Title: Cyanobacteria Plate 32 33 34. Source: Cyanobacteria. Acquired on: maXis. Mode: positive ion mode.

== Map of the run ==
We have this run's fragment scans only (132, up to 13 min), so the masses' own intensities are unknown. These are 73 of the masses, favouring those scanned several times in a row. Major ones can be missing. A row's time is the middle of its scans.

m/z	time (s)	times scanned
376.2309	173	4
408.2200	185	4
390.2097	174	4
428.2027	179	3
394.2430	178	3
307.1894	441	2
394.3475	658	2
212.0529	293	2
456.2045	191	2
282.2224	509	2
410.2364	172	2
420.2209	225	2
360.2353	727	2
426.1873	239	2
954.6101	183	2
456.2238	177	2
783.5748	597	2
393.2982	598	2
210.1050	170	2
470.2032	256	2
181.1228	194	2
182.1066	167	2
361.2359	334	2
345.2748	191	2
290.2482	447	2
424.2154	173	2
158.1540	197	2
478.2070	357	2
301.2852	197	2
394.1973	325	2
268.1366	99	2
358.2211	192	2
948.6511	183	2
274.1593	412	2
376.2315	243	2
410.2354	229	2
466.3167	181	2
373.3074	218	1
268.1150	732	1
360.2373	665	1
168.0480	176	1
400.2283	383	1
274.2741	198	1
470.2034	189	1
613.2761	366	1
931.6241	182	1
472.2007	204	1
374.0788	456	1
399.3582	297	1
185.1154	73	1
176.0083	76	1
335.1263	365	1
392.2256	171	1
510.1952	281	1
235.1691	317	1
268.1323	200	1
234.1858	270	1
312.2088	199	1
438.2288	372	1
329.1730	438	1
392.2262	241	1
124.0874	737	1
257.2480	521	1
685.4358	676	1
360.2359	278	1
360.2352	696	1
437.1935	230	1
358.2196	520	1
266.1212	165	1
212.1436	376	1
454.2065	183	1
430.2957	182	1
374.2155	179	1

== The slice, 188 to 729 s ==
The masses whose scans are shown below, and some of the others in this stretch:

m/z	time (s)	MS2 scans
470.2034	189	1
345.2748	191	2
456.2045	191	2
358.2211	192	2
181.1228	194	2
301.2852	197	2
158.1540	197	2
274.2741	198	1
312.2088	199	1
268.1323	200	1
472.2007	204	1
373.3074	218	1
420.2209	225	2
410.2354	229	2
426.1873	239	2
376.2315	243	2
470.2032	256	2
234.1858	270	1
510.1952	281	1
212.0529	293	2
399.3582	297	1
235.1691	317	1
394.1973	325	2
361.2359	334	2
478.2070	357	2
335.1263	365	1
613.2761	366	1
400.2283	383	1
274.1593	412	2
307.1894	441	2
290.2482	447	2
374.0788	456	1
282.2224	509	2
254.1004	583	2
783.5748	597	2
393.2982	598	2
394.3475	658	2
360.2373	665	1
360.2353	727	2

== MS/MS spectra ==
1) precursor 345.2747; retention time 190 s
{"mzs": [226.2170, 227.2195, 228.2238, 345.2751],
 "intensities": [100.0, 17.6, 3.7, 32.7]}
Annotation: Tentatively CCCCCCCCCCCC(=O)NCCN(CCO)CC(=O)O or a related isomer (C18H36N2O4, [M+H]+).
Annotated peaks:
- 226.2170 C14H28NO+
- 345.2751 precursor

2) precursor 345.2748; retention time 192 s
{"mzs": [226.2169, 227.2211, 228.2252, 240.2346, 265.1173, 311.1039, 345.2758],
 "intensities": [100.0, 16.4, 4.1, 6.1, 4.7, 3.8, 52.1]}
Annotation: C18H37N2O4+; most likely C18H36N2O4 as [M+H]+. No structure assigned. This scan alone may not settle the call.
Annotated peaks:
- 226.2169 C14H28NO+
- 345.2758 precursor
Structure candidates for C18H36N2O4 [M+H]+, most likely first:
- CCCCCCCCCCCC(=O)NCCN(CCO)CC(=O)O: 46%
- other: 54%

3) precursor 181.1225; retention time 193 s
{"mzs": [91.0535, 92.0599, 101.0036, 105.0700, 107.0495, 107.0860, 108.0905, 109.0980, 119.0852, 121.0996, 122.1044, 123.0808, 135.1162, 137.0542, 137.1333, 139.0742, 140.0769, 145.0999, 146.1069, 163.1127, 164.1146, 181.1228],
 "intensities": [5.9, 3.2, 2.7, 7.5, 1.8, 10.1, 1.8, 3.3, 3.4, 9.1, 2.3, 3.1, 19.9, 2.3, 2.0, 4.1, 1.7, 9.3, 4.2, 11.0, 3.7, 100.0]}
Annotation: Likely Dihydroactinidiolide, CC1(C)CCCC2(C)OC(=O)C=C12 (C11H16O2, [M+H]+).
Annotated peaks:
- 91.0535 C7H7+ (C4H10O2 lost)
- 105.0700 C8H9+ (C3H8O2 lost)
- 107.0495 C7H7O+ (C4H10O lost)
- 107.0860 C8H11+ (C3H6O2 lost)
- 119.0852 C9H11+ (C2H6O2 lost)
- 123.0808 C8H11O+ (C3H6O lost)
- 135.1162 C10H15+ (CH2O2 lost)
- 137.1333 C10H17+ (CO2 lost)
- 139.0742 C8H11O2+ (C3H6 lost)
- 163.1127 C11H15O+ (H2O lost)
- 181.1228 precursor
Structure candidates for C11H16O2 [M+H]+, most likely first:
- Dihydroactinidiolide, CC1(C)CCCC2(C)OC(=O)C=C12: 72%
- 3,6,6-trimethyl-4,5,7,7a-tetrahydro-1-benzofuran-2-one, CC1=C2CCC(C)(C)CC2OC1=O: 6%
- 3,4-dimethyl-1-oxaspiro[4.5]dec-3-en-2-one, CC1=C(C)C2(CCCCC2)OC1=O: 5%
- other: 17%

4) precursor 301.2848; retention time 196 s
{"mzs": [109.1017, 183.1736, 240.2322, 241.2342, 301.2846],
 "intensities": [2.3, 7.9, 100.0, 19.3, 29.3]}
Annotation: [M+H]+ of C17H36N2O2; probably lauramidopropyl dimethylamine oxide, CCCCCCCCCCCC(=O)NCCC[N+](C)(C)[O-] or a near isomer. Class: Fatty Acyls.
Annotated peaks:
- 183.1736 C12H23O+
- 240.2322 C15H30NO+ (C2H7NO lost)
- 301.2846 precursor

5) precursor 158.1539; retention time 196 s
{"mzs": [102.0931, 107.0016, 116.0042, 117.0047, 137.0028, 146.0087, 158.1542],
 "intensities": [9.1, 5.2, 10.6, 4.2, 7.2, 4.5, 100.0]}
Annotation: Best ion formula, uncertain: C9H20NO+.

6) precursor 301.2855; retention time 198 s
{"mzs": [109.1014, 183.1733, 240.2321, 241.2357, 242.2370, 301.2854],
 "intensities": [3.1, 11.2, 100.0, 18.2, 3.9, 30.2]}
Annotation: [M+H]+ of C17H36N2O2; probably lauramidopropyl dimethylamine oxide, CCCCCCCCCCCC(=O)NCCC[N+](C)(C)[O-] or a near isomer. Class: Fatty Acyls.
Annotated peaks:
- 183.1733 C12H23O+
- 240.2321 C15H30NO+ (C2H7NO lost)
- 301.2854 precursor

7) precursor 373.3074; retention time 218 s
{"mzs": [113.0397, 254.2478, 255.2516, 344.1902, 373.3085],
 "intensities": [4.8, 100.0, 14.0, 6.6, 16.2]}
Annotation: Tentatively CCCCCCCCCCCCCC(=O)NCCN(CCO)CC(=O)O or a related isomer (C20H40N2O4, [M+H]+). Class: Carboxylic acids and derivatives.
Annotated peaks:
- 254.2478 C16H32NO+
- 373.3085 precursor

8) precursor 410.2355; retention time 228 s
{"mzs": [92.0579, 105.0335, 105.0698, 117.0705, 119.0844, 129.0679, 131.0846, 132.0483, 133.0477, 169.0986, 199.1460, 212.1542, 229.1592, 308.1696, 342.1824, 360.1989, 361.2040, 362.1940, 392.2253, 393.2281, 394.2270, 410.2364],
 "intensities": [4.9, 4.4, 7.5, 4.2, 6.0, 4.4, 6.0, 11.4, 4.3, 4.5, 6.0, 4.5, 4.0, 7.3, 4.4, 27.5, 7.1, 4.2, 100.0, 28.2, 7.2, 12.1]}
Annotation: Neutral losses: H2O to 392.2253. Low-mass fragments fit 105.0698 C8H9+.

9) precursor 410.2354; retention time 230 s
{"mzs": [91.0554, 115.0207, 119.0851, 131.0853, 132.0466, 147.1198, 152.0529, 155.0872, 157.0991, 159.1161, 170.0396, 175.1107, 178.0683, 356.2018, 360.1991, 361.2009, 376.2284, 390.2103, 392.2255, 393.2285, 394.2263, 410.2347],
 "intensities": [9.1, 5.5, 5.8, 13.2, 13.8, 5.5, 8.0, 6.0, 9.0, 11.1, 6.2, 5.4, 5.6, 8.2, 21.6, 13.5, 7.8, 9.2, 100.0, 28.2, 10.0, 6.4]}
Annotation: Best ion formula, uncertain: C22H36NO4S+.
Annotated peaks:
- 115.0207 C5H7OS+
- 119.0851 C9H11+
- 131.0853 C10H11+
- 147.1198 C8H19S+
- 152.0529 C8H10NS+
- 159.1161 C12H15+
- 175.1107 C12H15O+
- 178.0683 C10H12NS+
- 360.1991 C21H30NO2S+
- 392.2255 C22H34NO3S+ (H2O lost)
- 410.2347 precursor

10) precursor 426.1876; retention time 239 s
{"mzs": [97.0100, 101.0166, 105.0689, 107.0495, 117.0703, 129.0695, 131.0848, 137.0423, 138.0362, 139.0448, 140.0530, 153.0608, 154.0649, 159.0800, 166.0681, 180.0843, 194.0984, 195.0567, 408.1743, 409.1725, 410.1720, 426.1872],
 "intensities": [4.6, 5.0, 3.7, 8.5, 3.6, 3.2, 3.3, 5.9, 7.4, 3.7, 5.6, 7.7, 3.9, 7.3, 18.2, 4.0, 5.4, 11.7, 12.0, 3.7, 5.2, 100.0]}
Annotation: Neutral losses: H2O to 408.1743. Low-mass fragments fit 131.0848 C10H11+, 129.0695 C10H9+, 117.0703 C9H9+, 107.0495 C7H7O+.

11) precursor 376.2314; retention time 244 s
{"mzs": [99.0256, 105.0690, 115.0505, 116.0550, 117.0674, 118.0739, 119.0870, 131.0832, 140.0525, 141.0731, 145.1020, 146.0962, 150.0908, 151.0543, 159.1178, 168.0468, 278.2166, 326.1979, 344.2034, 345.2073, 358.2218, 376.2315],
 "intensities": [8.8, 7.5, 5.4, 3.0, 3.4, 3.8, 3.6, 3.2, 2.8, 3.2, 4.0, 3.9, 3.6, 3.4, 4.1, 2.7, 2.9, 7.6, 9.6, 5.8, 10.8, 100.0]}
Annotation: C22H34NO2S+; most likely C22H33NO2S as [M+H]+. No structure assigned. This scan alone may not settle the call.
Annotated peaks:
- 99.0256 C5H7S+
- 105.0690 C8H9+
- 140.0525 C7H10NS+
- 141.0731 C8H13S+
- 145.1020 C11H13+
- 146.0962 C10H12N+
- 150.0908 C9H12NO+
- 151.0543 C12H7+
- 159.1178 C12H15+
- 168.0468 C8H10NOS+
- 344.2034 C21H30NOS+ (CH4O lost)
- 358.2218 C22H32NOS+ (H2O lost)
- 376.2315 precursor

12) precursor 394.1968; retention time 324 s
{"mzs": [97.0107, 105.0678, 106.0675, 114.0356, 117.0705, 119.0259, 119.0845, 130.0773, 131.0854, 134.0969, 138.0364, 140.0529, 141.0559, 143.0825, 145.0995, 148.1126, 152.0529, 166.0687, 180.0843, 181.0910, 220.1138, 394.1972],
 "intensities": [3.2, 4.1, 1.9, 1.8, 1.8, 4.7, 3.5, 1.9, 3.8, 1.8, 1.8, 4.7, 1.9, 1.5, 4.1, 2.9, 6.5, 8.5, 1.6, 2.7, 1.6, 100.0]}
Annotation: Low-mass fragments fit 148.1126 C10H14N+, 134.0969 C9H12N+, 131.0854 C10H11+, 117.0705 C9H9+.

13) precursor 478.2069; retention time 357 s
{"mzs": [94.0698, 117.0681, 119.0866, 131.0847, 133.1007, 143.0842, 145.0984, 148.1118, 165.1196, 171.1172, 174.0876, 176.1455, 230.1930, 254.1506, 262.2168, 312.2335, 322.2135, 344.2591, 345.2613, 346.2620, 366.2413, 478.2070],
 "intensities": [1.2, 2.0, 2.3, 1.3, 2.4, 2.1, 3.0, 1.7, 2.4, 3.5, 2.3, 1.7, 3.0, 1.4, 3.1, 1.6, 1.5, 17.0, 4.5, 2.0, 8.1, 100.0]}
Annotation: Low-mass fragments fit 171.1172 C13H15+, 148.1118 C10H14N+, 133.1007 C10H13+, 131.0847 C10H11+.

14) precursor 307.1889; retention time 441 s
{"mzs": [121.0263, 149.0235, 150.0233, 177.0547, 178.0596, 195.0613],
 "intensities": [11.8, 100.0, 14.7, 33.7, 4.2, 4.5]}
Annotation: Tentatively 2-O-(3-methylbutyl) 1-O-pentyl benzene-1,2-dicarboxylate, CCCCCOC(=O)c1ccccc1C(=O)OCCC(C)C or a related isomer (C18H26O4, [M+H]+). Class: Benzene and substituted derivatives.
Annotated peaks:
- 149.0235 C8H5O3+
- 177.0547 C10H9O3+

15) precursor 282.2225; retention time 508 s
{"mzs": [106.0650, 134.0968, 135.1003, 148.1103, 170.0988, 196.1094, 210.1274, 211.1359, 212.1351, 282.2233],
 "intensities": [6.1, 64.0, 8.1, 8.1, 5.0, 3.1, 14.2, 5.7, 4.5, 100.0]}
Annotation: [M+H]+ of C20H27N; best candidate, uncertain: N-phenyl-4-(2,4,4-trimethylpentan-2-yl)aniline, CC(C)(C)CC(C)(C)c1ccc(Nc2ccccc2)cc1. Class: Benzene and substituted derivatives.
Annotated peaks:
- 106.0650 C7H8N+
- 134.0968 C9H12N+
- 210.1274 C15H16N+ (C5H12 lost)
- 282.2233 precursor
Structure candidates for C20H27N [M+H]+, most likely first:
- N-phenyl-4-(2,4,4-trimethylpentan-2-yl)aniline, CC(C)(C)CC(C)(C)c1ccc(Nc2ccccc2)cc1: 56%
- DBDPA, CC(C)(C)c1ccc(Nc2ccc(C(C)(C)C)cc2)cc1: 10%
- 4-(2-methylheptan-2-yl)-N-phenylaniline, CCCCCC(C)(C)c1ccc(Nc2ccccc2)cc1: 6%
- other: 28%

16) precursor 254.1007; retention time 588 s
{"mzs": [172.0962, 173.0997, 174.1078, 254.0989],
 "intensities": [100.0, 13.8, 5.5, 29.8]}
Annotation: C10H17NNaO5+; most likely C10H17NO5 as [M+Na]+. No structure assigned. This scan alone may not settle the call.
Annotated peaks:
- 172.0962 C8H14NO3+ (C2H3NaO2 lost)
- 254.0989 precursor
Structure candidates for C10H17NO5 [M+Na]+, most likely first:
- 2-[acetyl(2-acetyloxyethyl)amino]ethyl acetate, CC(=O)OCCN(CCOC(C)=O)C(C)=O: 43%
- other: 57%

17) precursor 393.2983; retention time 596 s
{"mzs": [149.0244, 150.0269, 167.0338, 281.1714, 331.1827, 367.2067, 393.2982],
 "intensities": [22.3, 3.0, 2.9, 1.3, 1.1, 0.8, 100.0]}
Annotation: Ion formula C22H42NaO4+; adduct and structure open. Another ion of the same compound would help confirm this.

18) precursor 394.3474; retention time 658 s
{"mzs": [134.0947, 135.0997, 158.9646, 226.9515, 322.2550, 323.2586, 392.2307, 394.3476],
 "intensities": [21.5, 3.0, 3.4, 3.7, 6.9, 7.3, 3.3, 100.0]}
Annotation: Ion formula C28H44N+; adduct and structure open. This scan alone may not settle the call.

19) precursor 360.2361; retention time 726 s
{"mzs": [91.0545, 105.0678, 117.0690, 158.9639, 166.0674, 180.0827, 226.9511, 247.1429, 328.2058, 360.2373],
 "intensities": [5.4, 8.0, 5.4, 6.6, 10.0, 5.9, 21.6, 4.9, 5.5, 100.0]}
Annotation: C22H34NOS+; most likely C22H33NOS as [M+H]+. No structure assigned.

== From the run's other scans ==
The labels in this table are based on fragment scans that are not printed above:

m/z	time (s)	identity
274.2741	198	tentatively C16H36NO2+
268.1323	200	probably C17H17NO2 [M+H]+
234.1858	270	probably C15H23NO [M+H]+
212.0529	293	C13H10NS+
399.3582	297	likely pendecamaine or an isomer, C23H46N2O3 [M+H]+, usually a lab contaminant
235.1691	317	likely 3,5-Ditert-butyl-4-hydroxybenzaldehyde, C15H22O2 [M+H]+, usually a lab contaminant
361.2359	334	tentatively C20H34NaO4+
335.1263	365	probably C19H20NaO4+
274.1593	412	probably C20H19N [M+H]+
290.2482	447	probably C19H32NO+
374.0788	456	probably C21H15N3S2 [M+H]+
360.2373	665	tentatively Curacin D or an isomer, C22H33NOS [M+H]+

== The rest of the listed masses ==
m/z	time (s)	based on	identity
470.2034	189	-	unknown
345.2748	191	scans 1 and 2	tentatively CCCCCCCCCCCC(=O)NCCN(CCO)CC(=O)O or an isomer, C18H36N2O4 [M+H]+, usually a lab contaminant
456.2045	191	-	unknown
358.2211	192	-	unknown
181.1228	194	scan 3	likely Dihydroactinidiolide, C11H16O2 [M+H]+
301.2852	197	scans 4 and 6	likely lauramidopropyl dimethylamine oxide or an isomer, C17H36N2O2 [M+H]+, usually a lab contaminant
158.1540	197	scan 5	tentatively C9H20NO+
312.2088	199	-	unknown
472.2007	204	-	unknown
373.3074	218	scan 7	tentatively CCCCCCCCCCCCCC(=O)NCCN(CCO)CC(=O)O or an isomer, C20H40N2O4 [M+H]+, usually a lab contaminant
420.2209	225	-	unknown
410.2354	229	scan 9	tentatively C22H36NO4S+
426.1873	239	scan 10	unknown
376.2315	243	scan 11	probably C22H33NO2S [M+H]+
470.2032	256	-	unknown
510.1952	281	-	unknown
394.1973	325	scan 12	unknown
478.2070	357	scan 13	unknown
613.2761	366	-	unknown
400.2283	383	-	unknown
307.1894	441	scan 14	tentatively 2-O-(3-methylbutyl) 1-O-pentyl benzene-1,2-dicarboxylate or an isomer, C18H26O4 [M+H]+, usually a lab contaminant
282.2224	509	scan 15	tentatively N-phenyl-4-(2,4,4-trimethylpentan-2-yl)aniline, C20H27N [M+H]+, usually a lab contaminant
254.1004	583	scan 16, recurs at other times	probably C10H17NO5 [M+Na]+ (perhaps background, or a peak's tail)
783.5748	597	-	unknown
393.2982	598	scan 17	probably C22H42NaO4+
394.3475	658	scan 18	probably C28H44N+
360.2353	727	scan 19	probably C22H33NOS [M+H]+